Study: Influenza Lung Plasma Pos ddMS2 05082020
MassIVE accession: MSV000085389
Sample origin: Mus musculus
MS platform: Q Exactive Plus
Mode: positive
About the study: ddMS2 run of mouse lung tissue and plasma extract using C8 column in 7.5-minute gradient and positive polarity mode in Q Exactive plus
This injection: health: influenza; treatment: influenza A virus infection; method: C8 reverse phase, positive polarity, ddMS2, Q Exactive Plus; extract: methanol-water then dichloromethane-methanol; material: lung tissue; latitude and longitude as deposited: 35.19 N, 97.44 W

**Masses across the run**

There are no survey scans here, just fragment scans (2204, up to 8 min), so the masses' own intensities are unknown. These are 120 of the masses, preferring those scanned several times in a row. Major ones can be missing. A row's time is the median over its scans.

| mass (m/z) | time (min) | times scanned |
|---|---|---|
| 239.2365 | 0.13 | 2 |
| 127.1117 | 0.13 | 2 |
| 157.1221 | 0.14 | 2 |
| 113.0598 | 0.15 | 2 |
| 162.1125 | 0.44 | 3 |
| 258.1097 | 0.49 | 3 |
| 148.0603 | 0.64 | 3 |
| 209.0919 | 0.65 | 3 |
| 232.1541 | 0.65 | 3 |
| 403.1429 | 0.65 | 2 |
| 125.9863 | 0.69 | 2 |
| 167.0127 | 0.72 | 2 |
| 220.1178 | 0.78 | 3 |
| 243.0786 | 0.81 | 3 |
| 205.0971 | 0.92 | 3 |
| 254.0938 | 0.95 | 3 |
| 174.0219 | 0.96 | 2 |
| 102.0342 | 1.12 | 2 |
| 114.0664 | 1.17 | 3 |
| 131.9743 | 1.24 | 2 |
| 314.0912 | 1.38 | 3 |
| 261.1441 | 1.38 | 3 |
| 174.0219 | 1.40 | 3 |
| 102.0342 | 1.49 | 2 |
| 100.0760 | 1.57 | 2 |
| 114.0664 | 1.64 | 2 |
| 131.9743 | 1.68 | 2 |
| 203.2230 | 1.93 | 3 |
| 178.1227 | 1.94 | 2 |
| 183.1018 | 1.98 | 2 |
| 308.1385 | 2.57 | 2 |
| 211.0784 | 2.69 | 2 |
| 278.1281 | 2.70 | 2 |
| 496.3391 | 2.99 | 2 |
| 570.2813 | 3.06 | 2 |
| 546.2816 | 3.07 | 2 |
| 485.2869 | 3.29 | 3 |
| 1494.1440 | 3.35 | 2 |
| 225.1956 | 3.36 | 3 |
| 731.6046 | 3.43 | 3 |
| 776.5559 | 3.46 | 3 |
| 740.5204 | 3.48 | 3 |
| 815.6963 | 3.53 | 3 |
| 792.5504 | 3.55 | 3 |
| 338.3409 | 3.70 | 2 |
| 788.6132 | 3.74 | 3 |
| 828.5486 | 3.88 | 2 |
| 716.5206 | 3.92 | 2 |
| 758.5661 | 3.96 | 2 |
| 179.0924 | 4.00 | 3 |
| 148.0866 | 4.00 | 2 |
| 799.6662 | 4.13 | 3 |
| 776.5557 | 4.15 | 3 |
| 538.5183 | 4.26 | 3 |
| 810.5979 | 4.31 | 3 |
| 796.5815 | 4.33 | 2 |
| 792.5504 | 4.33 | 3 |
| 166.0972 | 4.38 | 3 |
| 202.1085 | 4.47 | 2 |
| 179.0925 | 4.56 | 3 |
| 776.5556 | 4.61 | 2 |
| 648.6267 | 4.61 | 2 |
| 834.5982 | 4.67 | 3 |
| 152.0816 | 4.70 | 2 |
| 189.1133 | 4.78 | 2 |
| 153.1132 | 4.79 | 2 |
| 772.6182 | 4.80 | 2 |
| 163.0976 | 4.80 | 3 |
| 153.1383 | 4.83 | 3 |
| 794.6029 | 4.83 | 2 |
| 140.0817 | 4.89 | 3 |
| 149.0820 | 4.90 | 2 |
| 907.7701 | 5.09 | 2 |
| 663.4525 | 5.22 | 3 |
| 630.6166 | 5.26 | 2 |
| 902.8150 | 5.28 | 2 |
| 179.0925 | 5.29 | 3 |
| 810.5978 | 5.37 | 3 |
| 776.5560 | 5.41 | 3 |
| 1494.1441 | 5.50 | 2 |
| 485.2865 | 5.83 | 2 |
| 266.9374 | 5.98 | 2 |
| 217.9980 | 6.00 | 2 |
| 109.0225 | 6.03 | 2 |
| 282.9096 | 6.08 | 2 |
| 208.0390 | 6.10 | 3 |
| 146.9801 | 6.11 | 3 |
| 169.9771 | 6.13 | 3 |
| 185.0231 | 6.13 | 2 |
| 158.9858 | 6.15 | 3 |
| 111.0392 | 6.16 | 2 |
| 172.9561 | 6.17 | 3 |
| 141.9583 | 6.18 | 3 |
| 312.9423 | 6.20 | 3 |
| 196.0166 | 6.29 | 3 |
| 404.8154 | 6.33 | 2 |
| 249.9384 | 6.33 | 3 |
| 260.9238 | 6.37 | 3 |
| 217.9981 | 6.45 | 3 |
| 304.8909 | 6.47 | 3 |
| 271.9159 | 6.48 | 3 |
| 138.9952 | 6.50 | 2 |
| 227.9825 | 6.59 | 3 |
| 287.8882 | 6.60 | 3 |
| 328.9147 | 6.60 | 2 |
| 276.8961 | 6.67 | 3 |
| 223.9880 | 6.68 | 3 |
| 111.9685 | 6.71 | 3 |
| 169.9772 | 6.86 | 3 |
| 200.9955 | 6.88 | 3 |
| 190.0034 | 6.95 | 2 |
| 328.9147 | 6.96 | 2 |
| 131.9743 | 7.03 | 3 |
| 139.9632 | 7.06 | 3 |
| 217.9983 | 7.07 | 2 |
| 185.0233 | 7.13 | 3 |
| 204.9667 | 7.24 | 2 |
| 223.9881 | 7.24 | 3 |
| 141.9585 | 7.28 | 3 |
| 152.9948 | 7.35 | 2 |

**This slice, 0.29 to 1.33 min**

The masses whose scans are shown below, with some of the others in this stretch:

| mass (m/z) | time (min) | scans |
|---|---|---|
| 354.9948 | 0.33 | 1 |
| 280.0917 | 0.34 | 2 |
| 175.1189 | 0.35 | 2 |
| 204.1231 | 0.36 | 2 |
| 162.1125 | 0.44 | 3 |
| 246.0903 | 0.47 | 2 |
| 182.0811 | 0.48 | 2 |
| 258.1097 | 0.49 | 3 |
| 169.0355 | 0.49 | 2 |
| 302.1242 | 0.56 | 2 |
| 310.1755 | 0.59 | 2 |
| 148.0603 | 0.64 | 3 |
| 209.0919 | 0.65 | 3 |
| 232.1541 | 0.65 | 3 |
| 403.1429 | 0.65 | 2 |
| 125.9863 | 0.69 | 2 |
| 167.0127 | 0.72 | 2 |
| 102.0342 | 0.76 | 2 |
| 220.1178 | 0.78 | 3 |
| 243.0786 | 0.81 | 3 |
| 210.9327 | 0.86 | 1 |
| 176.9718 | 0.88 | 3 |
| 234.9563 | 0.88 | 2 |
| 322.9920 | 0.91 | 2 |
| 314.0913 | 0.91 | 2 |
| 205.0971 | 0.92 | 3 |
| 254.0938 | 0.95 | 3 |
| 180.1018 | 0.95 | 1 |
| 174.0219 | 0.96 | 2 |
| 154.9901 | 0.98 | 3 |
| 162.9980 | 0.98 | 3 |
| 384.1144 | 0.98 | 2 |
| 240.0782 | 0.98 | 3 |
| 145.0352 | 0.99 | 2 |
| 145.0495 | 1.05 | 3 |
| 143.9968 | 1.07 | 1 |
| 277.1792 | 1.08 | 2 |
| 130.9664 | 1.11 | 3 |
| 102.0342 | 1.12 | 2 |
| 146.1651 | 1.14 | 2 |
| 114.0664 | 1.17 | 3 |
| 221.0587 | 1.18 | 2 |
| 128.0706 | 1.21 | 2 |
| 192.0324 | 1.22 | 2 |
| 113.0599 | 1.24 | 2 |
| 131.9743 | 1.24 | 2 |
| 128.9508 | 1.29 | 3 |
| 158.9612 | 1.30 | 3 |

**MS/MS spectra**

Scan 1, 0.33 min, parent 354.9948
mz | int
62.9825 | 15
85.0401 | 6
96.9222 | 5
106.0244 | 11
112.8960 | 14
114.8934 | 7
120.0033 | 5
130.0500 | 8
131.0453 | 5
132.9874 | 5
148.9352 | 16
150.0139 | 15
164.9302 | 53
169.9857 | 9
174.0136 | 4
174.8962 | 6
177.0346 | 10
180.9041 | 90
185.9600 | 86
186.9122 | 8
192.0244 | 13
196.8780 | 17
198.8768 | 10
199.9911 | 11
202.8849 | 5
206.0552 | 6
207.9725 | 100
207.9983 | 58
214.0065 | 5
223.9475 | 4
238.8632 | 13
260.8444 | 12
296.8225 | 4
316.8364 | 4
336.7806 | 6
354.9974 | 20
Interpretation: Reads as inorganic or metal-containing ion.

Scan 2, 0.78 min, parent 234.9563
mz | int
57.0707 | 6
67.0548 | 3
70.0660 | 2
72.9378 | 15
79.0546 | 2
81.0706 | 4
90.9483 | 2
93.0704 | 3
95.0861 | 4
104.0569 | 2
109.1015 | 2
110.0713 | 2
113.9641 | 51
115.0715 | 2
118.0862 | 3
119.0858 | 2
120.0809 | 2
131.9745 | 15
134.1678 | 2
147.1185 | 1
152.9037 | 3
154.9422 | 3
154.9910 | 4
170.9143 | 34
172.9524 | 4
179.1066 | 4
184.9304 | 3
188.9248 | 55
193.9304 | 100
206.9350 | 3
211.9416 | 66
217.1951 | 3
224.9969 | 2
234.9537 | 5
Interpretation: Reads as inorganic or metal-containing ion.

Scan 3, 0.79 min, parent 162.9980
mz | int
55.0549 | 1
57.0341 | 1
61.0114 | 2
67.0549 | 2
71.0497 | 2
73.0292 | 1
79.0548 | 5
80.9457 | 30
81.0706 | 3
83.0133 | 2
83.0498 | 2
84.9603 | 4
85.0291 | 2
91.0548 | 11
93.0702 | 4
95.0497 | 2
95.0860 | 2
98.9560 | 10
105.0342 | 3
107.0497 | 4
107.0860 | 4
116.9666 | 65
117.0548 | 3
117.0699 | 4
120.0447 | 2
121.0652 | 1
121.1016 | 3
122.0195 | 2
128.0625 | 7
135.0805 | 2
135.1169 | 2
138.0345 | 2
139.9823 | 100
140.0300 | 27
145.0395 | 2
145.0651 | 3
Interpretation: Reads as inorganic or metal-containing ion. A better scan would help confirm this.

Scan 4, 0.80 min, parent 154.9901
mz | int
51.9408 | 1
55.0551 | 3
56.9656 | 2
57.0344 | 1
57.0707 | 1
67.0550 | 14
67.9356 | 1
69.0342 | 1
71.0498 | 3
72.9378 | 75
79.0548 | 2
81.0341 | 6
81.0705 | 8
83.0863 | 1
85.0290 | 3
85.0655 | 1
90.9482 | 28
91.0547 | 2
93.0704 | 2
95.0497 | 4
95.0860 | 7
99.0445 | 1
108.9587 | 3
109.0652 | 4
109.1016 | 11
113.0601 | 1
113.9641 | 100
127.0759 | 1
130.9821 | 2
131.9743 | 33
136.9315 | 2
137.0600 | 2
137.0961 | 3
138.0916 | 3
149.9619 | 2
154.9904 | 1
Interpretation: Reads as inorganic or metal-containing ion.

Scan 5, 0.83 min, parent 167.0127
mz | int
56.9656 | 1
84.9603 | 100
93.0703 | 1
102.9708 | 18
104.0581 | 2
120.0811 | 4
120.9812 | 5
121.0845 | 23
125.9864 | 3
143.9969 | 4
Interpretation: Reads as inorganic or metal-containing ion. A better scan would help confirm this.

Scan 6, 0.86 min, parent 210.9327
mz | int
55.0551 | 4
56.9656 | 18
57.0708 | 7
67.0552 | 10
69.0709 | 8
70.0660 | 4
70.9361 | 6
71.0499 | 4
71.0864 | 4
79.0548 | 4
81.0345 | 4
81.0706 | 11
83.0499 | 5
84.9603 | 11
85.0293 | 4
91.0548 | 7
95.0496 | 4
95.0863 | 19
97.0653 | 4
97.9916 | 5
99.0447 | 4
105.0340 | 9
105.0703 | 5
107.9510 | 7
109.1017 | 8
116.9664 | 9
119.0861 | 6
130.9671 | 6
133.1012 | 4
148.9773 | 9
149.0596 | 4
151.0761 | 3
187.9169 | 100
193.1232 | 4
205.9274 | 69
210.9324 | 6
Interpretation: Likely iron adduct ion: FeC7H2NO2Na+. A better scan would help confirm this.

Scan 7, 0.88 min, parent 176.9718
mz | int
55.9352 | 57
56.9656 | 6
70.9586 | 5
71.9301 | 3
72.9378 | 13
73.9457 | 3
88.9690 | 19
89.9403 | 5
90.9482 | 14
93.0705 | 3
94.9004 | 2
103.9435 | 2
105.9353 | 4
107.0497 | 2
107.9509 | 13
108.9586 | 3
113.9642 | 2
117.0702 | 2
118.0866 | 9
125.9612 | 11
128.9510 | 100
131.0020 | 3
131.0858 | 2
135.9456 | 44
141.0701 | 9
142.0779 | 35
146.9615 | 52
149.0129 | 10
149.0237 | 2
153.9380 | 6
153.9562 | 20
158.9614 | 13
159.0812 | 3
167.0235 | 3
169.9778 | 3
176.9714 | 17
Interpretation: Reads as inorganic or metal-containing ion.

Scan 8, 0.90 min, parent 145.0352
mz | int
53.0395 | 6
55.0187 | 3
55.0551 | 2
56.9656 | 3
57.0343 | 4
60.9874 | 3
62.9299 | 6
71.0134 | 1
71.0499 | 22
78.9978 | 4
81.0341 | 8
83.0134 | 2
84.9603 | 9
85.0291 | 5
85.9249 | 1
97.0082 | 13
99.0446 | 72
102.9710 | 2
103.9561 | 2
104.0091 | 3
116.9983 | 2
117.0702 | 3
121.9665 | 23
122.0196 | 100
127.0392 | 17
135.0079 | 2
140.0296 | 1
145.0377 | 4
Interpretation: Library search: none. No formula scored well.

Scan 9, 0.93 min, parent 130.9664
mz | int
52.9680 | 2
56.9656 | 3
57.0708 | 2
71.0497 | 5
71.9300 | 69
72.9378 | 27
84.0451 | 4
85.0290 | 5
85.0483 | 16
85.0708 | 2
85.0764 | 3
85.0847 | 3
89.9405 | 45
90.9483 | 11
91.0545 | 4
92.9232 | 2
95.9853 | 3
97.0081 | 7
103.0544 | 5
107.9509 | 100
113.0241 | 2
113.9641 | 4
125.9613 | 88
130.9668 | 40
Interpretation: Reads as inorganic or metal-containing ion.

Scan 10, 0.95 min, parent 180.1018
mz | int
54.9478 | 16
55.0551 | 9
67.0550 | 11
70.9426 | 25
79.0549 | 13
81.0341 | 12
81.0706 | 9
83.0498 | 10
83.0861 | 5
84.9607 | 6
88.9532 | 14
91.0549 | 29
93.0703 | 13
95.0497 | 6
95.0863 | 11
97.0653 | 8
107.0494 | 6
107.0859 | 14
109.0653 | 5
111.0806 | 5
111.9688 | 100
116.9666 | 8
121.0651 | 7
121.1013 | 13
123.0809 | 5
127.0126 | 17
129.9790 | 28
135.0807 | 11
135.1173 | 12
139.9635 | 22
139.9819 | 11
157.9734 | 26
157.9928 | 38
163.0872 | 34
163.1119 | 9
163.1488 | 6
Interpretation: Composition C10H14NO2+; not identified further. A better scan would help confirm this. Much of the strong signal is not assigned to this ion.

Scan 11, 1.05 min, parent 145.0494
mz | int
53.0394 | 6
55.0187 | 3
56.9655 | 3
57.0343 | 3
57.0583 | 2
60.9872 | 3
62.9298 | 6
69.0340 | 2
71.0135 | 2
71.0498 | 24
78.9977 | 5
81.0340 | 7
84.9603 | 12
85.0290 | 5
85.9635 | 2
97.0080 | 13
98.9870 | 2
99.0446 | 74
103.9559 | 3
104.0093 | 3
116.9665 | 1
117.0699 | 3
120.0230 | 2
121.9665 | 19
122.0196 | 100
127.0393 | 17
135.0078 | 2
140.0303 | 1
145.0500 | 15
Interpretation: Composition C6H9O4+; not identified further. Much of the strong signal is not assigned to this ion.

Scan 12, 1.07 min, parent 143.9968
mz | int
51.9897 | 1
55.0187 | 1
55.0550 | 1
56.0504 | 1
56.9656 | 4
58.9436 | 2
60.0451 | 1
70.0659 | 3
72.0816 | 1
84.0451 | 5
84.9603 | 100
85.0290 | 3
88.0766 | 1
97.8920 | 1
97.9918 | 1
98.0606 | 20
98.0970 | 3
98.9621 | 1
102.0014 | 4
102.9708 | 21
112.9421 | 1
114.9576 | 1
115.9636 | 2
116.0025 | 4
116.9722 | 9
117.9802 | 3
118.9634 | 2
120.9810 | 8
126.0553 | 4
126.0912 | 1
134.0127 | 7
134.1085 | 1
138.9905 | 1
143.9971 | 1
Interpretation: Reads as inorganic or metal-containing ion. A better scan would help confirm this.

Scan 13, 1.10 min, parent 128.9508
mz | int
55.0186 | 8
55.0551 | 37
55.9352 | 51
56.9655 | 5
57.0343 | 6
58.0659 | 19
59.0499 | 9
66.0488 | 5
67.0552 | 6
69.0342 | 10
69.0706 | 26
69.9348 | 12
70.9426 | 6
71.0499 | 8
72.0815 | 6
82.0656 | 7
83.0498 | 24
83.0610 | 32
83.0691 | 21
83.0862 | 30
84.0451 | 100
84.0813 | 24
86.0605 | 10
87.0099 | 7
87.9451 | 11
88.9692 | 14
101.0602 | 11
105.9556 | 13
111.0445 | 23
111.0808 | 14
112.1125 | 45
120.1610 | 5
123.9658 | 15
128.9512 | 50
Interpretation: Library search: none. No formula scored well.

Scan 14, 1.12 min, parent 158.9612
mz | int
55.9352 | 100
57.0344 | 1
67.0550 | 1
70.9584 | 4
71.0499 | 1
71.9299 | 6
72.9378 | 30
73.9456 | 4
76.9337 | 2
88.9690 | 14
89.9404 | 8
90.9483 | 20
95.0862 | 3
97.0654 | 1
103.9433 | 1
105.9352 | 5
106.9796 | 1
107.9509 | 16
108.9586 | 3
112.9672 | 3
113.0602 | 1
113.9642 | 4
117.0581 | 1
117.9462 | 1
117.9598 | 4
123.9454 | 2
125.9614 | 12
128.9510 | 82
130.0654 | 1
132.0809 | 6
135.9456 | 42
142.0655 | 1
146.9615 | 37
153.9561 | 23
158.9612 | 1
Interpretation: Reads as inorganic or metal-containing ion.

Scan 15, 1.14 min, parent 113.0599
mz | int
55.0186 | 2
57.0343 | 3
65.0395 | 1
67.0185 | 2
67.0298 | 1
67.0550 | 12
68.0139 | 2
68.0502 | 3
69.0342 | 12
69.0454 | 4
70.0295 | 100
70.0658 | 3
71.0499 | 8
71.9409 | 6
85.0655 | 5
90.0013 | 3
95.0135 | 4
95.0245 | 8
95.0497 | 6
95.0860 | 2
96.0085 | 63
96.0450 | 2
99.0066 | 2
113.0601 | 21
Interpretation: C6H9O2+; most likely C6H8O2 as [M+H]+. No structure assigned.

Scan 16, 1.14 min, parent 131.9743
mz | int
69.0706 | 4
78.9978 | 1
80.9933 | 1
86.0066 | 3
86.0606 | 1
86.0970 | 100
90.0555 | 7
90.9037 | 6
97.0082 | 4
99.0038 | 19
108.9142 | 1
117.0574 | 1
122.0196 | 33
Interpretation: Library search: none. No formula scored well.

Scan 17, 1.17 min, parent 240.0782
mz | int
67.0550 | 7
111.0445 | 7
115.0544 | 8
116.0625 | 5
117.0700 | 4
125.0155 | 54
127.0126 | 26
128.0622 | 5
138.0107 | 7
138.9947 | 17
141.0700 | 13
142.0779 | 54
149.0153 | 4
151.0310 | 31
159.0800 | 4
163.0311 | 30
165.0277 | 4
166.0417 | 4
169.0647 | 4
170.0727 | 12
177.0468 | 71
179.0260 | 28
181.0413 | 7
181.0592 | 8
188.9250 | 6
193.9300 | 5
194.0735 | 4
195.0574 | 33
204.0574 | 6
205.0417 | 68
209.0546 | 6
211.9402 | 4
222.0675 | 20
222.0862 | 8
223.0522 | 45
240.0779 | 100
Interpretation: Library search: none. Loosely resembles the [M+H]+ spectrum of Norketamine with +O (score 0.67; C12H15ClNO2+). Ranked ion formulas (unconfirmed): C12H15ClNO2+, score 0.76. The first would be C12H14ClNO2 as [M+H]+. Assuming C12H15ClNO2+: assigned product ions: 223.0522 C12H12ClO2+, 205.0417 C12H10ClO+, 204.0574 C12H11ClN+, 195.0574 C11H12ClO+, 194.0735 C11H13ClN+, 181.0413 C10H10ClO+, 179.0260 C10H8ClO+, 177.0468 C11H10Cl+, 166.0417 C9H9ClN+, 163.0311 C10H8Cl+, 151.0310 C9H8Cl+, 149.0153 C9H6Cl+, 141.0700 C11H9+, 138.9947 C7H4ClO+, 138.0107 C7H5ClN+, 125.0155 C7H6Cl+, 117.0700 C9H9+, 115.0544 C9H7+, 111.0445 C6H7O2+, 67.0550 C5H7+. Precursor loses NH3 to 223.0522, H2O + NH3 to 205.0417, CH3NO to 195.0574.

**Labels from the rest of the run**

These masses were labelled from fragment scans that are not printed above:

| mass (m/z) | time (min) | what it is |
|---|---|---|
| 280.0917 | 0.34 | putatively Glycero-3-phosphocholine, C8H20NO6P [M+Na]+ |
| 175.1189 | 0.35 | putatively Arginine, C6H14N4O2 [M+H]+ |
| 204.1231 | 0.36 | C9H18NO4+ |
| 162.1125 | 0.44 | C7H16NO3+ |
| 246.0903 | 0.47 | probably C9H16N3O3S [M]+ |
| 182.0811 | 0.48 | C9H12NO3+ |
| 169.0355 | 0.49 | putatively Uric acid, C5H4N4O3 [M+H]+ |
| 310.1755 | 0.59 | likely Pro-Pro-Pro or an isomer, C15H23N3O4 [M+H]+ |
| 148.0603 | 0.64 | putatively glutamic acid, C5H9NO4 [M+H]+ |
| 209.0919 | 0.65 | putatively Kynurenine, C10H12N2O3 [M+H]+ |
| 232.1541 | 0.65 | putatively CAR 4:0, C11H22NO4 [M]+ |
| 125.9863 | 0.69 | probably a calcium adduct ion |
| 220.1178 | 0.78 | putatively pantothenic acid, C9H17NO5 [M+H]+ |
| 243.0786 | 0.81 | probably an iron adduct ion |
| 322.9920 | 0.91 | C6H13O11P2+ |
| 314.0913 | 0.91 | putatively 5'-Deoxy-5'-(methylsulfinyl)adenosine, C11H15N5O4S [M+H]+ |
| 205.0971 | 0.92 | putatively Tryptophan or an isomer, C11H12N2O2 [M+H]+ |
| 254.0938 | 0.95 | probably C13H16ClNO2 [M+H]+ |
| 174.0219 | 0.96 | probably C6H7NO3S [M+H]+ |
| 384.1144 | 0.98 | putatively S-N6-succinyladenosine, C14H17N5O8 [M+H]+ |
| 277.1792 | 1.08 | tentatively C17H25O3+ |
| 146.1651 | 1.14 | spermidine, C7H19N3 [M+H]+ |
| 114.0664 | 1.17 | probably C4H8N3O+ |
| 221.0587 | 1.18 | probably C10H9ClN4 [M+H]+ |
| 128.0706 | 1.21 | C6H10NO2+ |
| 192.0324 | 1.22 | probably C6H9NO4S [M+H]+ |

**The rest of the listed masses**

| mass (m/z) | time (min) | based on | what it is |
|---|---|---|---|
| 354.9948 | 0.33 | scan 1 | probably an inorganic or metal-containing ion |
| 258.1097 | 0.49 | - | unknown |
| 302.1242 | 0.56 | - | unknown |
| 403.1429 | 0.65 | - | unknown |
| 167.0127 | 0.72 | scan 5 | probably an inorganic or metal-containing ion |
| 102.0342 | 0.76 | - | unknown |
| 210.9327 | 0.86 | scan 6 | probably an iron adduct ion |
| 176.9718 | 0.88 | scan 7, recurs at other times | probably an inorganic or metal-containing ion (perhaps background, or a peak's tail) |
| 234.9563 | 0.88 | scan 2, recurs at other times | probably an inorganic or metal-containing ion (perhaps background, or a peak's tail) |
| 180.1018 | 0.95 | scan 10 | probably C10H14NO2+ (the spectrum may be mixed) |
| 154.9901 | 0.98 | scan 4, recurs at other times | probably an inorganic or metal-containing ion (perhaps background, or a peak's tail) |
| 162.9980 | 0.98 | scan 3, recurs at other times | probably an inorganic or metal-containing ion (perhaps background, or a peak's tail) |
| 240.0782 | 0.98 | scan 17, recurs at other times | unknown (perhaps background, or a peak's tail) |
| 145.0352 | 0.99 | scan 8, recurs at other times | unknown (perhaps background, or a peak's tail) |
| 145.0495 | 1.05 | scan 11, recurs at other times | probably C6H9O4+ (the spectrum may be mixed) (perhaps background, or a peak's tail) |
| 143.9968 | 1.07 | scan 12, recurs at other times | probably an inorganic or metal-containing ion (perhaps background, or a peak's tail) |
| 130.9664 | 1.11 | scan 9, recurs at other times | probably an inorganic or metal-containing ion (perhaps background, or a peak's tail) |
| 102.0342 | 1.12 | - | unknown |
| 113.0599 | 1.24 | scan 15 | probably C6H8O2 [M+H]+ |
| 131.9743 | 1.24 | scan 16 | unknown |
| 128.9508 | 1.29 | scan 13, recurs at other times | unknown (perhaps background, or a peak's tail) |
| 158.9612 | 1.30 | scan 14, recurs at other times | probably an inorganic or metal-containing ion (perhaps background, or a peak's tail) |